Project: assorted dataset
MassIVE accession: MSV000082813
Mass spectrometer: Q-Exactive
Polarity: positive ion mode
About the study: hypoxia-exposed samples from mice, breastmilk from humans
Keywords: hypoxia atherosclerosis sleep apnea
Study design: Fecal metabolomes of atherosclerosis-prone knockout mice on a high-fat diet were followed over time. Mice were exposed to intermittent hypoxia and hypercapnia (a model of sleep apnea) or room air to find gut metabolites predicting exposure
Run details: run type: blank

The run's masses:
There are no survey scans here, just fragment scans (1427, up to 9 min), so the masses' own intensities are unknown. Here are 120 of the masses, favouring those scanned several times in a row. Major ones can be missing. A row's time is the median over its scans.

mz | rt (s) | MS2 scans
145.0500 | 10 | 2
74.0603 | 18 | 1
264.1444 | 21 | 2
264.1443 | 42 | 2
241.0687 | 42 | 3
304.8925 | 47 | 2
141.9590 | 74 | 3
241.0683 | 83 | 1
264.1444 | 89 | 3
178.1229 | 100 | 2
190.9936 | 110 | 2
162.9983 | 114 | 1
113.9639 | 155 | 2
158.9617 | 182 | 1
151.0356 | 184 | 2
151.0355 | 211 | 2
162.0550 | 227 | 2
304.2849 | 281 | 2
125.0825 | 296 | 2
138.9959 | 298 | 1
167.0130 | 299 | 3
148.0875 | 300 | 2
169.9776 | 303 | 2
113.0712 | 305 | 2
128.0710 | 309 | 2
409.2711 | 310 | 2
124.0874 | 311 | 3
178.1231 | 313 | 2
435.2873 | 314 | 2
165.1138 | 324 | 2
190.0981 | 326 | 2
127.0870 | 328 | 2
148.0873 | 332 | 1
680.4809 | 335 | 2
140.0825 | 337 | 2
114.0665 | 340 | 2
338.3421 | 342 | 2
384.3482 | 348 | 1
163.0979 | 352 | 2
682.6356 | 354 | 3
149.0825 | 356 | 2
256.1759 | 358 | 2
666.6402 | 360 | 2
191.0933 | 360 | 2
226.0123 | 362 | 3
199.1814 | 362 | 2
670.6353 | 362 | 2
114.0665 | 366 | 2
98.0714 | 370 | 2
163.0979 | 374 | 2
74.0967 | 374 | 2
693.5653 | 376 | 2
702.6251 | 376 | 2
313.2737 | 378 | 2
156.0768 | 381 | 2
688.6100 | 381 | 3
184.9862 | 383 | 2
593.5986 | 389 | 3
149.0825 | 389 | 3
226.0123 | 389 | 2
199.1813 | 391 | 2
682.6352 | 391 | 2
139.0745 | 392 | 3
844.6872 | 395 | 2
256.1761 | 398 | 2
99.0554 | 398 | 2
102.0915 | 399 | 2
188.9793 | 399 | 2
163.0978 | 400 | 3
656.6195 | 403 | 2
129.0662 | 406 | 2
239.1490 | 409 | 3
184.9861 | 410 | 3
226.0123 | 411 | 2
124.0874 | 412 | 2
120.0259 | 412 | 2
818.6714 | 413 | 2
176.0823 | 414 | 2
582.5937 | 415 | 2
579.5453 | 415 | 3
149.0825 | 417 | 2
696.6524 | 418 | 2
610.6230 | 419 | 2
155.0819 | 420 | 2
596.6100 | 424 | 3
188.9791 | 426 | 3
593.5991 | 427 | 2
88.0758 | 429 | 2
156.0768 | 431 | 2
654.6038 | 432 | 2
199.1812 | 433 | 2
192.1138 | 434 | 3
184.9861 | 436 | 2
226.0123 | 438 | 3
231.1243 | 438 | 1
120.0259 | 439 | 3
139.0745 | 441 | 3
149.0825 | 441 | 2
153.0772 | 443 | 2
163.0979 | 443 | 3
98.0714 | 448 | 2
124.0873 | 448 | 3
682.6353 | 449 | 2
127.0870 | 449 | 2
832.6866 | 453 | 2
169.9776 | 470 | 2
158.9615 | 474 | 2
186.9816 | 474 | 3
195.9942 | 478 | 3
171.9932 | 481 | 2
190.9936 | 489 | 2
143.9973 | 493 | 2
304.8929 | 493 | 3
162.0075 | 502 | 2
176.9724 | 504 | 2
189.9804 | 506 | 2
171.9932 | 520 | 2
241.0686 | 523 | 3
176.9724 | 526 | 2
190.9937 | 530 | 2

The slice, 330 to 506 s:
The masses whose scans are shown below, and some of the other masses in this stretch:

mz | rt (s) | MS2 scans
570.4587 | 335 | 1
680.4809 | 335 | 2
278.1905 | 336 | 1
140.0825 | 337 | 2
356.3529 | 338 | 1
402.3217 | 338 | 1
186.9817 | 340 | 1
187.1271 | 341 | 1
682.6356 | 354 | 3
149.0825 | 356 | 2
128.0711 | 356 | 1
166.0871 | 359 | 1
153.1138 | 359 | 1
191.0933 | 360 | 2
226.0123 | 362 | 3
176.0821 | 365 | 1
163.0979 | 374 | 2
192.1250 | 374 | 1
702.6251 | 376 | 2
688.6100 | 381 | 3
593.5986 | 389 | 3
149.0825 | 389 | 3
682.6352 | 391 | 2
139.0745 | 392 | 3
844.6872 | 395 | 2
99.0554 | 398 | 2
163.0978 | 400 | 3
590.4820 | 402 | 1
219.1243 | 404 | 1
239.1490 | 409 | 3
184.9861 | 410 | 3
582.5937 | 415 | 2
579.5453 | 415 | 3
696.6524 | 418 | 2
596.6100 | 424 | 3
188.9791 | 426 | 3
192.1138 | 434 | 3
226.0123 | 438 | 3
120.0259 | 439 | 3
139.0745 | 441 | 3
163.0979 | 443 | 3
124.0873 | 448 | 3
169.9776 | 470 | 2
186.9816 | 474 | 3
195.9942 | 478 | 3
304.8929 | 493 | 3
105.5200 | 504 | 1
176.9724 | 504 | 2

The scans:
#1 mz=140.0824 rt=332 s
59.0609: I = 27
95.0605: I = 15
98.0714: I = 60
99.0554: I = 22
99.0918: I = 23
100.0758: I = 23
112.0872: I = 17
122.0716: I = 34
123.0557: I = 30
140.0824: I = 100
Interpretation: Composition C6H10N3O+; not identified further.
Peak formulas, by exact mass:
140.0824 C6H10N3O+ precursor
123.0557 C6H7N2O+ loss of NH3
122.0716 C6H8N3+ loss of H2O
112.0872 C5H10N3+ loss of CO
100.0758 C5H10NO+ loss of CN2
99.0554 C4H7N2O+ loss of C2H3N
98.0714 C4H8N3+ loss of C2H2O
95.0605 C5H7N2+ loss of CH3NO
59.0609 C2H7N2+ loss of C4H3NO

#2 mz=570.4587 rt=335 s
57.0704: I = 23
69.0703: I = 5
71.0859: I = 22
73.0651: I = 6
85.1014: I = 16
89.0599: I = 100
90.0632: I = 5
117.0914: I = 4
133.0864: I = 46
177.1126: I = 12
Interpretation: [M+NH4]+ of C29H60O9; a weak lead is CCCCCCCCCCCCCOCCOCCOCCOCCOCCOCCOCCOCCO or something close to it. Class: Organooxygen compounds.
Structure candidates for C29H60O9 [M+NH4]+, most likely first:
CCCCCCCCCCCCCOCCOCCOCCOCCOCCOCCOCCOCCO 41%
CC(C)CCCCCCCCCCOCCOCCOCCOCCOCCOCCOCCOCCO 10%
not listed 49%
Peak formulas, by exact mass:
177.1126 C8H17O4+
133.0864 C6H13O3+
117.0914 C6H13O2+
89.0599 C4H9O2+
85.1014 C6H13+
73.0651 C4H9O+
71.0859 C5H11+
69.0703 C5H9+
57.0704 C4H9+

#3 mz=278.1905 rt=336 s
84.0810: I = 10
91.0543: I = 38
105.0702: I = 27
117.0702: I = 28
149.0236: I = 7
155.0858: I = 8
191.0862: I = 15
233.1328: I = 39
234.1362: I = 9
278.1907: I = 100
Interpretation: Composition C20H24N+; not identified further. Class: Dibenzocycloheptenes.
Peak formulas, by exact mass:
278.1907 C20H24N+ precursor
233.1328 C18H17+ loss of C2H7N
191.0862 C15H11+ loss of C5H13N
155.0858 C12H11+
117.0702 C9H9+
105.0702 C8H9+
91.0543 C7H7+
84.0810 C5H10N+

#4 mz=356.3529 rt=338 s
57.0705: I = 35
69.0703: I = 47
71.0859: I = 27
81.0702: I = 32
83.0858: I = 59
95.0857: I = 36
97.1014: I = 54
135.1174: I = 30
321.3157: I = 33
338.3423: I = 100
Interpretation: C22H46NO2+; most likely C22H45NO2 as [M+H]+. No structure assigned. Class: Fatty Acyls.
Peak formulas, by exact mass:
338.3423 C22H44NO+ loss of H2O
321.3157 C22H41O+ loss of H2O + NH3
135.1174 C10H15+
97.1014 C7H13+
95.0857 C7H11+
83.0858 C6H11+
81.0702 C6H9+
71.0859 C5H11+
69.0703 C5H9+
57.0705 C4H9+

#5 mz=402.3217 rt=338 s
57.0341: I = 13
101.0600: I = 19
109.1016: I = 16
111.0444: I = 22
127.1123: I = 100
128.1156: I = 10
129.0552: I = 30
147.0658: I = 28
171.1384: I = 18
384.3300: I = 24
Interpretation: C22H44NO5+; most likely C22H40O5 as [M+NH4]+. No structure assigned.
Peak formulas, by exact mass:
171.1384 C10H19O2+
147.0658 C6H11O4+
129.0552 C6H9O3+
127.1123 C8H15O+
111.0444 C6H7O2+
109.1016 C8H13+
101.0600 C5H9O2+
57.0341 C3H5O+

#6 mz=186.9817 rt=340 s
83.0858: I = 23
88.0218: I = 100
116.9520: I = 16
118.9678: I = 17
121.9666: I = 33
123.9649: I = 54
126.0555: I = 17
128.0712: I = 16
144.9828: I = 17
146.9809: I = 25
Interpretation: Unassigned.

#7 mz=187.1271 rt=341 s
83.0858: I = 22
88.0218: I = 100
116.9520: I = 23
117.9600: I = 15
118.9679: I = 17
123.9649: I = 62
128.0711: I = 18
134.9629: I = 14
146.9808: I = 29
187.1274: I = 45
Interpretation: Best ion formula, uncertain: C9H19N2S+. This spectrum alone may not be enough to confirm it.

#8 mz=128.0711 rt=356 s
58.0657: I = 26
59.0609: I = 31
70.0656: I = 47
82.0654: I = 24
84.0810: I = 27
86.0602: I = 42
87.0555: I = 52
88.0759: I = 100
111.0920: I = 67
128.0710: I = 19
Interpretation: Best ion formula, uncertain: C6H10NO2+.
Peak formulas, by exact mass:
128.0710 C6H10NO2+ precursor
86.0602 C4H8NO+ loss of C2H2O
84.0810 C5H10N+ loss of CO2
82.0654 C5H8N+ loss of CH2O2
70.0656 C4H8N+ loss of C2H2O2
58.0657 C3H8N+ loss of C3H2O2

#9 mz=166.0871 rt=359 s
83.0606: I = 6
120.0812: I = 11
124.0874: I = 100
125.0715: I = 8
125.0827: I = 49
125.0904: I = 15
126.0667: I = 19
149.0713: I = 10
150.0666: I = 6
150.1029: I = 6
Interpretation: Best ion formula, uncertain: C9H12NO2+.

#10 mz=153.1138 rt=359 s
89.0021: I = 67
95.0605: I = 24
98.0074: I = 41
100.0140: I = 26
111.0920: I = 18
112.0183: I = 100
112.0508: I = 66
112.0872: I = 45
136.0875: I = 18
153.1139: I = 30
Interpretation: Best ion formula, uncertain: C7H13N4+. Another ion of the same compound would help confirm this. Some main peaks are unassigned, so the spectrum may be mixed.

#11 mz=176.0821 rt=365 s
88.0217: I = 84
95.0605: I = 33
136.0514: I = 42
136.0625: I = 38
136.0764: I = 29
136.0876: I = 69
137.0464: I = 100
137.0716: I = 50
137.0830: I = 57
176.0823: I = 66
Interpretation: Best ion formula, uncertain: C9H10N3O+. This spectrum alone may not be enough to confirm it.
Peak formulas, by exact mass:
176.0823 C9H10N3O+ precursor
137.0716 C7H9N2O+ loss of C2HN
136.0764 C8H10NO+ loss of CN2
136.0625 C7H8N2O+•
136.0514 C6H6N3O+ loss of C3H4
95.0605 C5H7N2+ loss of C4H3NO

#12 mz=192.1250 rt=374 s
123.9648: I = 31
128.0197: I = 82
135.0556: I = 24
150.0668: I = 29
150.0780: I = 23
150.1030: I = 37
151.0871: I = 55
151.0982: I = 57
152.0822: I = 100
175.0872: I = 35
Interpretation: Best ion formula, uncertain: C9H14N5+. This spectrum alone may not be enough to confirm it. Some main peaks are unassigned, so the spectrum may be mixed.

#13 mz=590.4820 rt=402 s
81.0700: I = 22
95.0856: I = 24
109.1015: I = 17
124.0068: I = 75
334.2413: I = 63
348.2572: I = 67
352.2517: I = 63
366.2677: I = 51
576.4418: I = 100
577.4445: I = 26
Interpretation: Composition C33H68NO5S+; not identified further. Class: Fatty Acyls.
Peak formulas, by exact mass:
366.2677 C18H40NO4S+
352.2517 C17H38NO4S+
348.2572 C18H38NO3S+
334.2413 C17H36NO3S+
124.0068 C2H6NO3S+
109.1015 C8H13+
95.0856 C7H11+
81.0700 C6H9+

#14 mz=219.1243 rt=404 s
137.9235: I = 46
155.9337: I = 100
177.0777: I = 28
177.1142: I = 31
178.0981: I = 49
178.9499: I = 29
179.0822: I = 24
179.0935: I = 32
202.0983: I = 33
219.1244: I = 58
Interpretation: Best ion formula, uncertain: C11H15N4O+. This spectrum alone may not be enough to confirm it.
Peak formulas, by exact mass:
219.1244 C11H15N4O+ precursor
202.0983 C11H12N3O+ loss of NH3
179.0935 C8H11N4O+ loss of C3H4
178.0981 C9H12N3O+ loss of C2H3N
177.0777 C8H9N4O+ loss of C3H6

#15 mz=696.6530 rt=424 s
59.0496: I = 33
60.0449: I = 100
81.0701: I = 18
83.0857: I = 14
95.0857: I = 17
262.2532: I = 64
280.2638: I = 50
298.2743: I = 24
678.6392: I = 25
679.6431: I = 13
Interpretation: C43H86NO5+; most likely C43H85NO5 as [M+H]+. No structure assigned.
Peak formulas, by exact mass:
678.6392 C43H84NO4+ loss of H2O
298.2743 C18H36NO2+
280.2638 C18H34NO+
262.2532 C18H32N+
95.0857 C7H11+
83.0857 C6H11+
81.0701 C6H9+
60.0449 C2H6NO+
59.0496 C3H7O+

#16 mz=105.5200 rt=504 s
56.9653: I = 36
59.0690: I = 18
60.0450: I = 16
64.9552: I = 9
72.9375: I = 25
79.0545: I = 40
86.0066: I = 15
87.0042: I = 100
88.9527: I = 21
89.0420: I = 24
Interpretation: Not annotated.

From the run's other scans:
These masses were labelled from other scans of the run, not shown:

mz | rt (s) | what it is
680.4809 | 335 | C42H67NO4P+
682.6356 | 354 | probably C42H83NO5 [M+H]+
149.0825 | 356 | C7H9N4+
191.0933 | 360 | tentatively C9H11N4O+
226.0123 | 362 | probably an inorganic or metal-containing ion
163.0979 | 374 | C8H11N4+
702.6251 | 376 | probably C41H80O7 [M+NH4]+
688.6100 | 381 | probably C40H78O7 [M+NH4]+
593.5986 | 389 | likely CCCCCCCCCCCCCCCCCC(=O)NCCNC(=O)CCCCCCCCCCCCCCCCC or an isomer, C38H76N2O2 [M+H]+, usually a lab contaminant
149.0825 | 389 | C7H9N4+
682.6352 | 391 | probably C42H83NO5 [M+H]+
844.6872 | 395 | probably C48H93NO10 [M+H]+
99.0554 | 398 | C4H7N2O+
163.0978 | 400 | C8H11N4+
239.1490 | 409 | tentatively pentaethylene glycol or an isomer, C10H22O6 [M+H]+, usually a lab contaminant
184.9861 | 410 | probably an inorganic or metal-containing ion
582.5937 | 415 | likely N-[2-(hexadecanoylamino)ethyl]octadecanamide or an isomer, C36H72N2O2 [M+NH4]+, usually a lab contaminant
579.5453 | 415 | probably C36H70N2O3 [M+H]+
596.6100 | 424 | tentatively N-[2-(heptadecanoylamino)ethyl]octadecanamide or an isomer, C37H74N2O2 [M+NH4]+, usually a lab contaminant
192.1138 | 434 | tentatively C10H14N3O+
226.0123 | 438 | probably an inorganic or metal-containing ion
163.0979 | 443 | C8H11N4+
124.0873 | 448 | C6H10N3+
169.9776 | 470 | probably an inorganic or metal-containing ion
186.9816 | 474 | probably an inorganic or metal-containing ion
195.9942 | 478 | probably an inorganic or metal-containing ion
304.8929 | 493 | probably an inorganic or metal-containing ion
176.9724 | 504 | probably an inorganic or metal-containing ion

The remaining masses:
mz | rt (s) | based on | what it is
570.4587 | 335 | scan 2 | tentatively CCCCCCCCCCCCCOCCOCCOCCOCCOCCOCCOCCOCCO or an isomer, C29H60O9 [M+NH4]+, usually a lab contaminant
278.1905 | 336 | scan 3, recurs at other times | C20H24N+ (perhaps background, or a peak's tail)
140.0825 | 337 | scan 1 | C6H10N3O+
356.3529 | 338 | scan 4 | probably C22H45NO2 [M+H]+
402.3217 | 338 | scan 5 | probably C22H40O5 [M+NH4]+
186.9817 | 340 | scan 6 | unlabelled
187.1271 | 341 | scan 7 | tentatively C9H19N2S+
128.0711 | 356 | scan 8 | tentatively C6H10NO2+
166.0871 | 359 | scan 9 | tentatively C9H12NO2+
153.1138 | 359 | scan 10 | tentatively C7H13N4+ (the spectrum may be mixed)
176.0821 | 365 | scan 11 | tentatively C9H10N3O+
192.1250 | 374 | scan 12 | tentatively C9H14N5+ (the spectrum may be mixed)
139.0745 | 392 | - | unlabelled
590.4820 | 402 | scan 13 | C33H68NO5S+
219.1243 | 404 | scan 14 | tentatively C11H15N4O+
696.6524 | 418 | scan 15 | probably C43H85NO5 [M+H]+
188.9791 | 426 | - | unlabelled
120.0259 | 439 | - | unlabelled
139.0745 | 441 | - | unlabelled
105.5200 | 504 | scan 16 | unlabelled